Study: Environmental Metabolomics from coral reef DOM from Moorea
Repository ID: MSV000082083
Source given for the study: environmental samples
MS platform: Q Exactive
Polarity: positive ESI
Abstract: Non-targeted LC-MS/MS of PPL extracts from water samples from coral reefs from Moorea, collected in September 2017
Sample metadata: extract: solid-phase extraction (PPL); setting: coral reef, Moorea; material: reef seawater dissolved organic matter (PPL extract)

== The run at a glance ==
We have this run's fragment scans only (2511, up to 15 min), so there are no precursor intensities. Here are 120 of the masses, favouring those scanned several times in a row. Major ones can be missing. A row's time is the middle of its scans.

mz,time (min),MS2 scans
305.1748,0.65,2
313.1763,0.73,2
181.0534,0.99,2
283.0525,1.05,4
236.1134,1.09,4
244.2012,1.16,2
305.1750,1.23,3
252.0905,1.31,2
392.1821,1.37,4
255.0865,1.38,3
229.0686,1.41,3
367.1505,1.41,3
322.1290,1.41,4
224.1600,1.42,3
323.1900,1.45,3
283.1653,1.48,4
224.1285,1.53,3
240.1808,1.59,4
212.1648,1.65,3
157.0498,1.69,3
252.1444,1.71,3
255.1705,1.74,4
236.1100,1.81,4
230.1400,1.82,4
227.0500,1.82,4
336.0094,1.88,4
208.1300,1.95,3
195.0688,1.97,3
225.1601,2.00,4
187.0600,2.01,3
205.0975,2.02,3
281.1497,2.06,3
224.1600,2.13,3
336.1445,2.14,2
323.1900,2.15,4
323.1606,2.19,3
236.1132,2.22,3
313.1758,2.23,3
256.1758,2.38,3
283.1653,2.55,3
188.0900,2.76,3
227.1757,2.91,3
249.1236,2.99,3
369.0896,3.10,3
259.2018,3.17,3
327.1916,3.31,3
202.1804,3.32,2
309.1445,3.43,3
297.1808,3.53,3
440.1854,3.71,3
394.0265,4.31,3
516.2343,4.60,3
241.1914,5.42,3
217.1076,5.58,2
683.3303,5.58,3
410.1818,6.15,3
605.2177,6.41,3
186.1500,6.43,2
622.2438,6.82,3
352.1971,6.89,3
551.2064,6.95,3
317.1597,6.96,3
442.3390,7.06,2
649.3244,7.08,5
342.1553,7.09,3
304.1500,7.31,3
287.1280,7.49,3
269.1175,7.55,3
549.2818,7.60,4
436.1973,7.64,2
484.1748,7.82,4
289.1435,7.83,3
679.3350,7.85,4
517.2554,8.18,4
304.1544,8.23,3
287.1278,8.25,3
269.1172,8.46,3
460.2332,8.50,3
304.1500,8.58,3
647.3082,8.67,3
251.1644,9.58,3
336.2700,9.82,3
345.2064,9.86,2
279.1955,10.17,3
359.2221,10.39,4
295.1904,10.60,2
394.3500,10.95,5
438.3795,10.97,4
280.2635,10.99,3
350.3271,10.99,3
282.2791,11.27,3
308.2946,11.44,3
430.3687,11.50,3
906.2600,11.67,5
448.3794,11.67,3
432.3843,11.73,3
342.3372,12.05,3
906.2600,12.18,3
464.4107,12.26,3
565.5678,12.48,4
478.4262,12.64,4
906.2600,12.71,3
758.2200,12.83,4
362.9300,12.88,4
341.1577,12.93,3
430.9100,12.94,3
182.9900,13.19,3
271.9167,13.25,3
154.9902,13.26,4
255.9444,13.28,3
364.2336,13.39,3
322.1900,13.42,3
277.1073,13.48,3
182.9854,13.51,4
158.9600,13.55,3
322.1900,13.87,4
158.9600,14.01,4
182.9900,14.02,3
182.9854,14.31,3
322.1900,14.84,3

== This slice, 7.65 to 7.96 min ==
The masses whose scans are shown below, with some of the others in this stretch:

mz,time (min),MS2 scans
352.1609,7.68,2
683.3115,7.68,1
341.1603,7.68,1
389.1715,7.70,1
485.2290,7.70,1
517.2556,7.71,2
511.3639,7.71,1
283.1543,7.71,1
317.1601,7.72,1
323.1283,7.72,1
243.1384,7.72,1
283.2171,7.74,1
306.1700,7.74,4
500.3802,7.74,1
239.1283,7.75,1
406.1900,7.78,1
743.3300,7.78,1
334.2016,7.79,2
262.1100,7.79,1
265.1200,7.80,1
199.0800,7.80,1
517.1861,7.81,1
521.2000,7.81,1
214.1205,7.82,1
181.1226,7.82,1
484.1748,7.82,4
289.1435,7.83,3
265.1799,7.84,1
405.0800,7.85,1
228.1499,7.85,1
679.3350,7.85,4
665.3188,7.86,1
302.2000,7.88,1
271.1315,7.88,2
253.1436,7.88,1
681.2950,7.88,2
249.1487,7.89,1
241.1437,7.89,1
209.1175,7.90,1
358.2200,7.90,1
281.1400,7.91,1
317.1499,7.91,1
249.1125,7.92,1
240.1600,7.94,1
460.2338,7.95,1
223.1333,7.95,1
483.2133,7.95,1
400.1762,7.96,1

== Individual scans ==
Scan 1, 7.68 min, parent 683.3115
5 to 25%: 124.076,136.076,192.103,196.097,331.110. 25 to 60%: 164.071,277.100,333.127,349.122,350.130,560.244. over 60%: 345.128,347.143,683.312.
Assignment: By mass alone: 136.076 C8H10NO+, 124.076 C7H10NO+. Ranked ion formulas (unconfirmed): C29H48N4NaO13+, score 0.23.

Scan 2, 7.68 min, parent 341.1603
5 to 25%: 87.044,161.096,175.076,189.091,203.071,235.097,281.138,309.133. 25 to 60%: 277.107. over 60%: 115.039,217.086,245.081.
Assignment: By mass alone: 115.039 C5H7O3+, 87.044 C4H7O2+. Ranked ion formulas (unconfirmed): C17H25O7+, score 0.47.

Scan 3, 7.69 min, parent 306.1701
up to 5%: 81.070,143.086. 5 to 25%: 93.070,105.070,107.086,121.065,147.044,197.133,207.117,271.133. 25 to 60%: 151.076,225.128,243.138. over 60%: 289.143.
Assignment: Ion C17H24NO4+, likely [M+NH4]+ of C17H20O4; structure open.
Annotated peaks:
289.143: C17H21O4+ (loss of NH3)
271.133: C17H19O3+ (loss of H2O + NH3)
243.138: C16H19O2+ (loss of CH5NO2)
225.128: C16H17O+
207.117: C16H15+
197.133: C15H17+ (loss of C2H7NO4)
151.076: C9H11O2+ (loss of C8H13NO2)
147.044: C9H7O2+ (loss of C8H17NO2)
121.065: C8H9O+ (loss of C9H15NO3)
107.086: C8H11+ (loss of C9H13NO4)
105.070: C8H9+
93.070: C7H9+
81.070: C6H9+

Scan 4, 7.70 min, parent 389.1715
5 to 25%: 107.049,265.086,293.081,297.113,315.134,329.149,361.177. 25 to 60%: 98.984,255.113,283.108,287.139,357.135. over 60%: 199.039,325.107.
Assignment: Ion C20H25N2O6+, likely [M+H]+ of C20H24N2O6; structure open.
Annotated peaks:
361.177: C19H25N2O5+ (loss of CO)
329.149: C18H21N2O4+ (loss of C2H4O2)
325.107: C19H17O5+
315.134: C17H19N2O4+ (loss of C3H6O2)
297.113: C18H17O4+ (loss of C2H8N2O2)
293.081: C18H13O4+
287.139: C16H19N2O3+ (loss of C4H6O3)
283.108: C16H15N2O3+ (loss of C4H10O3)
265.086: C17H13O3+
255.113: C15H15N2O2+ (loss of C5H10O4)
199.039: C12H7O3+ (loss of C8H18N2O3)
107.049: C7H7O+

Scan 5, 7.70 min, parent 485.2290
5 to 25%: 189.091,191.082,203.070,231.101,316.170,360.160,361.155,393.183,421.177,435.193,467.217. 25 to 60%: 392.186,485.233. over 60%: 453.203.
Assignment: Ion formula probably C26H33N2O7+.
Annotated peaks:
485.233: C26H33N2O7+ (precursor)
467.217: C26H31N2O6+ (loss of H2O)
453.203: C25H29N2O6+ (loss of CH4O)
435.193: C25H27N2O5+
421.177: C24H25N2O5+
393.183: C23H25N2O4+ (loss of C3H8O3)
392.186: C24H26NO4+ (loss of C2H7NO3)
360.160: C23H22NO3+
316.170: C22H22NO+ (loss of C4H11NO6)
231.101: C14H15O3+
203.070: C12H11O3+
191.082: C10H11N2O2+
189.091: C12H13O2+

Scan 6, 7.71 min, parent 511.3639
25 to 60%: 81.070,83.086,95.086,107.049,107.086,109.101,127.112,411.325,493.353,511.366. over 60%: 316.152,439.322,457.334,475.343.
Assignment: Ion C29H51O7+, likely [M+H]+ of C29H50O7; structure open. Class: Steroids and steroid derivatives.
Annotated peaks:
511.366: C29H51O7+ (precursor)
493.353: C29H49O6+ (loss of H2O)
475.343: C29H47O5+ (loss of 2 H2O)
439.322: C29H43O3+
411.325: C28H43O2+
316.152: C15H24O7+•
127.112: C8H15O+
109.101: C8H13+
107.086: C8H11+
107.049: C7H7O+
95.086: C7H11+
83.086: C6H11+
81.070: C6H9+

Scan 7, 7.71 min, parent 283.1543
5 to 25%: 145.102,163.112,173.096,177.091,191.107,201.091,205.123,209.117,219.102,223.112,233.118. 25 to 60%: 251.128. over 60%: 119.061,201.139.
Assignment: Ion formula probably C15H23O5+.

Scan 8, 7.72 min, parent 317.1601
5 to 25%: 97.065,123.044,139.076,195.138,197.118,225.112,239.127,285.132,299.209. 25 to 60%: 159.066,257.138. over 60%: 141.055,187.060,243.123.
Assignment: Ion C15H25O7+, likely [M+H]+ of C15H24O7; structure open.
Annotated peaks:
257.138: C13H21O5+ (loss of C2H4O2)
243.123: C12H19O5+ (loss of C3H6O2)
225.112: C12H17O4+ (loss of C3H8O3)
197.118: C11H17O3+ (loss of C4H8O4)
195.138: C12H19O2+ (loss of C3H6O5)
187.060: C8H11O5+ (loss of C7H14O2)
159.066: C7H11O4+ (loss of C8H14O3)
141.055: C7H9O3+ (loss of C8H16O4)
139.076: C8H11O2+ (loss of C7H14O5)
123.044: C7H7O2+ (loss of C8H18O5)
97.065: C6H9O+

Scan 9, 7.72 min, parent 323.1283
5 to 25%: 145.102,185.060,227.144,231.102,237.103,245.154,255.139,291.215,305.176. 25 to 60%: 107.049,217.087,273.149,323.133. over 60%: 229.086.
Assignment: Ion formula probably C20H19O4+.
Annotated peaks:
231.102: C14H15O3+ (loss of C6H4O)
229.086: C14H13O3+ (loss of C6H6O)
217.087: C13H13O3+ (loss of C7H6O)
185.060: C12H9O2+ (loss of C8H10O2)
145.102: C11H13+ (loss of C9H6O4)
107.049: C7H7O+

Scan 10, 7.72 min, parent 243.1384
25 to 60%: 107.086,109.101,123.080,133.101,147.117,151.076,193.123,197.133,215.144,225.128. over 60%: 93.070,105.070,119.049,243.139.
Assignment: Ion formula probably C16H19O2+. This scan alone may not settle the call.
Annotated peaks:
243.139: C16H19O2+ (precursor)
225.128: C16H17O+ (loss of H2O)
215.144: C15H19O+ (loss of CO)
197.133: C15H17+ (loss of CH2O2)
193.123: C12H17O2+ (loss of C4H2)
151.076: C9H11O2+ (loss of C7H8)
147.117: C11H15+ (loss of C5H4O2)
133.101: C10H13+ (loss of C6H6O2)
123.080: C8H11O+ (loss of C8H8O)
119.049: C8H7O+ (loss of C8H12O)
109.101: C8H13+ (loss of C8H6O2)
107.086: C8H11+ (loss of C8H8O2)
105.070: C8H9+ (loss of C8H10O2)
93.070: C7H9+ (loss of C9H10O2)

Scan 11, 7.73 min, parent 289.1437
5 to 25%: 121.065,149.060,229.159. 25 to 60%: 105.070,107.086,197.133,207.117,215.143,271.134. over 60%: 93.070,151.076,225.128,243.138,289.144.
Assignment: Composition C17H21O4+; not identified further.
Annotated peaks:
289.144: C17H21O4+ (precursor)
271.134: C17H19O3+ (loss of H2O)
243.138: C16H19O2+ (loss of CH2O2)
225.128: C16H17O+ (loss of CH2O2 + H2O)
215.143: C15H19O+ (loss of C2H2O3)
207.117: C16H15+
197.133: C15H17+ (loss of C2H4O4)
151.076: C9H11O2+ (loss of C8H10O2)
149.060: C9H9O2+ (loss of C8H12O2)
121.065: C8H9O+ (loss of C9H12O3)
107.086: C8H11+ (loss of C9H10O4)
105.070: C8H9+ (loss of C9H12O4)
93.070: C7H9+ (loss of C10H12O4)

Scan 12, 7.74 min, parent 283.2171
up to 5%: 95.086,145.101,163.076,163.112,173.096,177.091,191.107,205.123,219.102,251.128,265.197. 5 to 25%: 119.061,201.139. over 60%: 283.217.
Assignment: Ion C19H27N2+, likely [M+H]+ of C19H26N2; structure open. This scan alone may not settle the call.
Candidates for C19H27N2 [M]+, with the chance of each:
1,3-dicyclohexylbenzimidazol-3-ium, c1ccc2c(c1)n(C1CCCCC1)c[n+]2C1CCCCC1 0.14
other 0.86
Annotated peaks:
283.217: C19H27N2+ (precursor)
201.139: C13H17N2+ (loss of C6H10)
145.101: C11H13+ (loss of C8H14N2)
119.061: C7H7N2+ (loss of C12H20)
95.086: C7H11+ (loss of C12H16N2)

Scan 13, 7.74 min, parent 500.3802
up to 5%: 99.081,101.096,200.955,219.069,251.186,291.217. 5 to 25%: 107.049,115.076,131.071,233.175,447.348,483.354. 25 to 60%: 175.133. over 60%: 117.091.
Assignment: [M+NH4]+ of C24H50O9, probably PPG (8), CC(O)COC(C)COC(C)COC(C)COC(C)COC(C)COC(C)COC(C)CO. Class: Organooxygen compounds.
Candidates for C24H50O9 [M+NH4]+, with the chance of each:
PPG (8), CC(O)COC(C)COC(C)COC(C)COC(C)COC(C)COC(C)COC(C)CO 0.76
OCCCOCCCOCCCOCCCOCCCOCCCOCCCOCCCO 0.05
CC(O)COC(C)COC(C)COC(C)COCC(C)OCC(C)OCC(C)OCC(C)O 0.04
other 0.15
Annotated peaks:
483.354: C24H51O9+ (loss of NH3)
233.175: C12H25O4+
175.133: C9H19O3+
131.071: C6H11O3+
117.091: C6H13O2+
115.076: C6H11O2+
107.049: C7H7O+
101.096: C6H13O+

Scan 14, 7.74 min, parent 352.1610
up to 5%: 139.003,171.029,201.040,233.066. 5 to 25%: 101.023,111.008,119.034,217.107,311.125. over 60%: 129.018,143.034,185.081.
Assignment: Tentatively CCCCOC(=O)COC(=O)CC(O)(CC(=O)OC)C(=O)OC or a related isomer (C14H22O9, [M+NH4]+). Class: Carboxylic acids and derivatives.
Annotated peaks:
233.066: C9H13O7+ (loss of C5H13NO2)
217.107: C10H17O5+ (loss of C4H9NO4)
185.081: C9H13O4+ (loss of C5H13NO5)
171.029: C7H7O5+
143.034: C6H7O4+
129.018: C5H5O4+
119.034: C4H7O4+
111.008: C5H3O3+
101.023: C4H5O3+

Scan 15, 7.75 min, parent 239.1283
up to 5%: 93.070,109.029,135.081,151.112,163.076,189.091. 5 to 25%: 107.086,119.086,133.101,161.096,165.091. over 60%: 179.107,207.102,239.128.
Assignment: Composition C13H19O4+; not identified further.
Annotated peaks:
239.128: C13H19O4+ (precursor)
207.102: C12H15O3+ (loss of CH4O)
189.091: C12H13O2+
179.107: C11H15O2+ (loss of C2H4O2)
165.091: C10H13O2+ (loss of C3H6O2)
161.096: C11H13O+ (loss of C2H6O3)
133.101: C10H13+ (loss of C3H6O4)
119.086: C9H11+ (loss of C4H8O4)
107.086: C8H11+ (loss of C5H8O4)

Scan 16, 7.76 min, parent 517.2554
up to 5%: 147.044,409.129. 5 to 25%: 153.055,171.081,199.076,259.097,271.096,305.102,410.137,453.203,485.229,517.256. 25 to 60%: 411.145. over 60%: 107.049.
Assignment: Neutral losses: CH4O to 485.229. By mass alone: 153.055 C8H9O3+, 107.049 C7H7O+.

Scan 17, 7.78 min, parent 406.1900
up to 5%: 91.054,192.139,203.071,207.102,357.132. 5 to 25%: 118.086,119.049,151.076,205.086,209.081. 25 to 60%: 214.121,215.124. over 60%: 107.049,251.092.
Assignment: By mass alone: 151.076 C9H11O2+, 118.086 C5H12NO2+, 107.049 C7H7O+.

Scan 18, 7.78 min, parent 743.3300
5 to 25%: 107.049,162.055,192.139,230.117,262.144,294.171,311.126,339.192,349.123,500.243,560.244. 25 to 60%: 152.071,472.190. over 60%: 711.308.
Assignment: By mass alone: 152.071 C8H10NO2+, 107.049 C7H7O+.

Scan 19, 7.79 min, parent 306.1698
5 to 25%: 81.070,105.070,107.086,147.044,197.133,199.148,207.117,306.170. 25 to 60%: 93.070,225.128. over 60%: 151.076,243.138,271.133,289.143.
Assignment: Ion C17H24NO4+, likely [M+NH4]+ of C17H20O4; structure open.
Annotated peaks:
306.170: C17H24NO4+ (precursor)
289.143: C17H21O4+ (loss of NH3)
271.133: C17H19O3+ (loss of H2O + NH3)
243.138: C16H19O2+ (loss of CH5NO2)
225.128: C16H17O+
207.117: C16H15+
199.148: C15H19+ (loss of C2H5NO4)
197.133: C15H17+ (loss of C2H7NO4)
151.076: C9H11O2+ (loss of C8H13NO2)
147.044: C9H7O2+ (loss of C8H17NO2)
107.086: C8H11+ (loss of C9H13NO4)
105.070: C8H9+
93.070: C7H9+
81.070: C6H9+

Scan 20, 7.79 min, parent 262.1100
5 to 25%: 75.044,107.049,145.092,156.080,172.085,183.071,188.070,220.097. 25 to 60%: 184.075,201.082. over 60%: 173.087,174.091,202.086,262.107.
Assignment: By mass alone: 75.044 C3H7O2+.

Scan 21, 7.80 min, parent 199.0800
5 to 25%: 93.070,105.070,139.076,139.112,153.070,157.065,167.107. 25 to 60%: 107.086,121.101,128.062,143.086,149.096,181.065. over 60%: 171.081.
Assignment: By mass alone: 167.107 C10H15O2+, 149.096 C10H13O+, 139.112 C9H15O+, 121.101 C9H13+, 107.086 C8H11+, 105.070 C8H9+, 93.070 C7H9+.

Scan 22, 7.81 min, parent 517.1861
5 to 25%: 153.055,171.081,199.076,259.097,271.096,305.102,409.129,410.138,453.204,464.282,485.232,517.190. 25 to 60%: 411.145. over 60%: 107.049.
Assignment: Ion C30H29O8+, likely [M+H]+ of C30H28O8; structure open.
Annotated peaks:
517.190: C30H29O8+ (precursor)
411.145: C23H23O7+ (loss of C7H6O)
409.129: C23H21O7+ (loss of C7H8O)
305.102: C16H17O6+
271.096: C16H15O4+
259.097: C15H15O4+
199.076: C13H11O2+
171.081: C12H11O+
153.055: C8H9O3+
107.049: C7H7O+

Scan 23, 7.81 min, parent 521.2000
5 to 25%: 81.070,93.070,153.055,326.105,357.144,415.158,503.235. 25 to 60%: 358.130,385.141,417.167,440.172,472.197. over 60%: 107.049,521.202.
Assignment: Ion formula probably C24H34NaO11+. Another ion of the same compound would help confirm this.

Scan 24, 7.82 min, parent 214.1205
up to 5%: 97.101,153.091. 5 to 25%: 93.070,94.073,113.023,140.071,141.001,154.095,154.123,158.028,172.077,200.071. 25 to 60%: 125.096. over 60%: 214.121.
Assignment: Composition C12H17NNaO+; not identified further. Another ion of the same compound would help confirm this.

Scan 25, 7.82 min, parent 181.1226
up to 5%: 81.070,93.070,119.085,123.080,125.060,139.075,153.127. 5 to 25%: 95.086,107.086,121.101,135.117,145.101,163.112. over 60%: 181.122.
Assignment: [M+H]+, C11H16O2, CC1(C)CCCC2(C)OC(=O)C=C12, Dihydroactinidiolide [level 2]. (Organoheterocyclic compounds > Benzofurans).
Annotated peaks:
181.122: C11H17O2+ (precursor)
163.112: C11H15O+ (loss of H2O)
153.127: C10H17O+ (loss of CO)
145.101: C11H13+ (loss of 2 H2O)
139.075: C8H11O2+ (loss of C3H6)
135.117: C10H15+ (loss of CH2O2)
125.060: C7H9O2+ (loss of C4H8)
123.080: C8H11O+ (loss of C3H6O)
121.101: C9H13+ (loss of C2H4O2)
119.085: C9H11+ (loss of C2H6O2)
107.086: C8H11+ (loss of C3H6O2)
95.086: C7H11+ (loss of C4H6O2)
93.070: C7H9+ (loss of C4H8O2)
81.070: C6H9+ (loss of C5H8O2)

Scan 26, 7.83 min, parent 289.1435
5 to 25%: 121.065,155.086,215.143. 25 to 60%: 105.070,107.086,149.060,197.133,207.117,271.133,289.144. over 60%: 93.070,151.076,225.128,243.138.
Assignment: Composition C17H21O4+; not identified further.
Annotated peaks:
289.144: C17H21O4+ (precursor)
271.133: C17H19O3+ (loss of H2O)
243.138: C16H19O2+ (loss of CH2O2)
225.128: C16H17O+ (loss of CH2O2 + H2O)
215.143: C15H19O+ (loss of C2H2O3)
207.117: C16H15+
197.133: C15H17+ (loss of C2H4O4)
155.086: C12H11+ (loss of C5H10O4)
151.076: C9H11O2+ (loss of C8H10O2)
149.060: C9H9O2+ (loss of C8H12O2)
121.065: C8H9O+ (loss of C9H12O3)
107.086: C8H11+ (loss of C9H10O4)
105.070: C8H9+ (loss of C9H12O4)
93.070: C7H9+ (loss of C10H12O4)

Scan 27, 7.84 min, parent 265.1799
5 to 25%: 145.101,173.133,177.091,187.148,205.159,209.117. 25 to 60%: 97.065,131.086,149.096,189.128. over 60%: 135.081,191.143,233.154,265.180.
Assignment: Ion C16H25O3+, likely [M+H]+ of C16H24O3; structure open.
Annotated peaks:
265.180: C16H25O3+ (precursor)
233.154: C15H21O2+ (loss of CH4O)
209.117: C12H17O3+ (loss of C4H8)
205.159: C14H21O+ (loss of C2H4O2)
191.143: C13H19O+ (loss of C3H6O2)
189.128: C13H17O+ (loss of C3H8O2)
187.148: C14H19+ (loss of C2H6O3)
177.091: C11H13O2+ (loss of C5H12O)
173.133: C13H17+ (loss of C3H8O3)
149.096: C10H13O+ (loss of C6H12O2)
145.101: C11H13+ (loss of C5H12O3)
135.081: C9H11O+ (loss of C7H14O2)
131.086: C10H11+ (loss of C6H14O3)
97.065: C6H9O+ (loss of C10H16O2)

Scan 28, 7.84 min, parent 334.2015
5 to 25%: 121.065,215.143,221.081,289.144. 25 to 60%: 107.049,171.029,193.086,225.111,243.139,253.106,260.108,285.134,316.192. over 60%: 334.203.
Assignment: Probably not a sample metabolite as such: calcium adduct ion, CaC13H32N3O4+.

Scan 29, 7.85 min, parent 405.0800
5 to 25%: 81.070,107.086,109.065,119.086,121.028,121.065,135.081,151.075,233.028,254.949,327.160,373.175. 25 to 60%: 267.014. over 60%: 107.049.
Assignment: By mass alone: 135.081 C9H11O+, 121.065 C8H9O+, 119.086 C9H11+, 109.065 C7H9O+, 107.086 C8H11+, 107.049 C7H7O+, 81.070 C6H9+. Ranked ion formulas (unconfirmed): C17H18NaO10+, score 0.36.

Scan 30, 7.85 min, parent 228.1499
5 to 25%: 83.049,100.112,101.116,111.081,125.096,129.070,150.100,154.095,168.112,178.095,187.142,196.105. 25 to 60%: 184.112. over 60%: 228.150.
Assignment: Ion formula probably C14H18N3+.

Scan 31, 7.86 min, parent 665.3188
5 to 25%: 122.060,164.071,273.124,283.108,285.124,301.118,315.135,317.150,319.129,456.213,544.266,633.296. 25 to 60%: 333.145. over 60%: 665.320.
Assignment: By mass alone: 122.060 C7H8NO+. Ranked ion formulas (unconfirmed): C35H45N4O9+, score 0.18.

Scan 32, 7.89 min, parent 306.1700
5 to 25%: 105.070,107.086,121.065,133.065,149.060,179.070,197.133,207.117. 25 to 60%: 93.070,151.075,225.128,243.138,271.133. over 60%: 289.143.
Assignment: Ion C17H24NO4+, likely [M+NH4]+ of C17H20O4; structure open.
Annotated peaks:
289.143: C17H21O4+ (loss of NH3)
271.133: C17H19O3+ (loss of H2O + NH3)
243.138: C16H19O2+ (loss of CH5NO2)
225.128: C16H17O+
207.117: C16H15+
197.133: C15H17+ (loss of C2H7NO4)
179.070: C10H11O3+ (loss of C7H13NO)
151.075: C9H11O2+ (loss of C8H13NO2)
149.060: C9H9O2+ (loss of C8H15NO2)
133.065: C9H9O+ (loss of C8H15NO3)
121.065: C8H9O+ (loss of C9H15NO3)
107.086: C8H11+ (loss of C9H13NO4)
105.070: C8H9+
93.070: C7H9+

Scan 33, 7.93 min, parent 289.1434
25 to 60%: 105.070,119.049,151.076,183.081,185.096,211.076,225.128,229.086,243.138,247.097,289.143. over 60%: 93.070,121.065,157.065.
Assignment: Composition C17H21O4+; not identified further.
Annotated peaks:
289.143: C17H21O4+ (precursor)
247.097: C14H15O4+ (loss of C3H6)
243.138: C16H19O2+ (loss of CH2O2)
229.086: C14H13O3+ (loss of C3H8O)
225.128: C16H17O+ (loss of CH2O2 + H2O)
211.076: C14H11O2+
185.096: C13H13O+ (loss of C4H8O3)
183.081: C13H11O+ (loss of C4H10O3)
157.065: C11H9O+ (loss of C6H12O3)
151.076: C9H11O2+ (loss of C8H10O2)
121.065: C8H9O+ (loss of C9H12O3)
119.049: C8H7O+ (loss of C9H14O3)
105.070: C8H9+ (loss of C9H12O4)
93.070: C7H9+ (loss of C10H12O4)

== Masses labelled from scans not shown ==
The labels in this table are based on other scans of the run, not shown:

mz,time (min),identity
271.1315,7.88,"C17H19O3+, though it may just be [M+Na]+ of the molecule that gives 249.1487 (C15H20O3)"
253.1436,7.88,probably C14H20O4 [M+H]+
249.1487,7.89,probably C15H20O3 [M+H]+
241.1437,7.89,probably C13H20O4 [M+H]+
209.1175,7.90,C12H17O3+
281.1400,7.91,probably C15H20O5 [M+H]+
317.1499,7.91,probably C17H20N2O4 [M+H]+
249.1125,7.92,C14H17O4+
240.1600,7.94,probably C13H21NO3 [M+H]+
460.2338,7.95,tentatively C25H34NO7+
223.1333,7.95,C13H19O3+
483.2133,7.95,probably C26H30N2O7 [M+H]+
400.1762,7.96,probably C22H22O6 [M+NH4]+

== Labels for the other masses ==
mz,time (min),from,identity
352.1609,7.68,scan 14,"tentatively CCCCOC(=O)COC(=O)CC(O)(CC(=O)OC)C(=O)OC or an isomer, C14H22O9 [M+NH4]+, usually a lab contaminant"
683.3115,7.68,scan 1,unlabelled
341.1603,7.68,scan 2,unlabelled
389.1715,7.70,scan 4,probably C20H24N2O6 [M+H]+
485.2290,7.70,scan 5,tentatively C26H33N2O7+
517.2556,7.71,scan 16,unlabelled
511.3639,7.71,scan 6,probably C29H50O7 [M+H]+
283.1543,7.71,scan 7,tentatively C15H23O5+
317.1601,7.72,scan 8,probably C15H24O7 [M+H]+
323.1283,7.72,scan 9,tentatively C20H19O4+
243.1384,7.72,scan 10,tentatively C16H19O2+
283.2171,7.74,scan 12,probably C19H26N2 [M+H]+
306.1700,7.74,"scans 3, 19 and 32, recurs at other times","probably C17H20O4 [M+NH4]+ (perhaps background, or a peak's tail)"
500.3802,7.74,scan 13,"likely PPG (8), C24H50O9 [M+NH4]+, usually a lab contaminant"
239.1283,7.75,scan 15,C13H19O4+
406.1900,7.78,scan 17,unlabelled
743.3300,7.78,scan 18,unlabelled
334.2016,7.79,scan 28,probably a calcium adduct ion
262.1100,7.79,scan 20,unlabelled
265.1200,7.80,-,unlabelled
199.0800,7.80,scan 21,unlabelled
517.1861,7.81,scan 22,probably C30H28O8 [M+H]+
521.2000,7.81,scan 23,tentatively C24H34NaO11+
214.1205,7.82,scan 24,probably C12H17NNaO+
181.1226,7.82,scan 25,"putatively Dihydroactinidiolide, C11H16O2 [M+H]+"
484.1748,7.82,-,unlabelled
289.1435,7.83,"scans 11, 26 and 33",C17H21O4+
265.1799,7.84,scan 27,probably C16H24O3 [M+H]+
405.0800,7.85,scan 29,unlabelled
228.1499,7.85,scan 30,tentatively C14H18N3+
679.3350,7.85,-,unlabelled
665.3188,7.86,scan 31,unlabelled
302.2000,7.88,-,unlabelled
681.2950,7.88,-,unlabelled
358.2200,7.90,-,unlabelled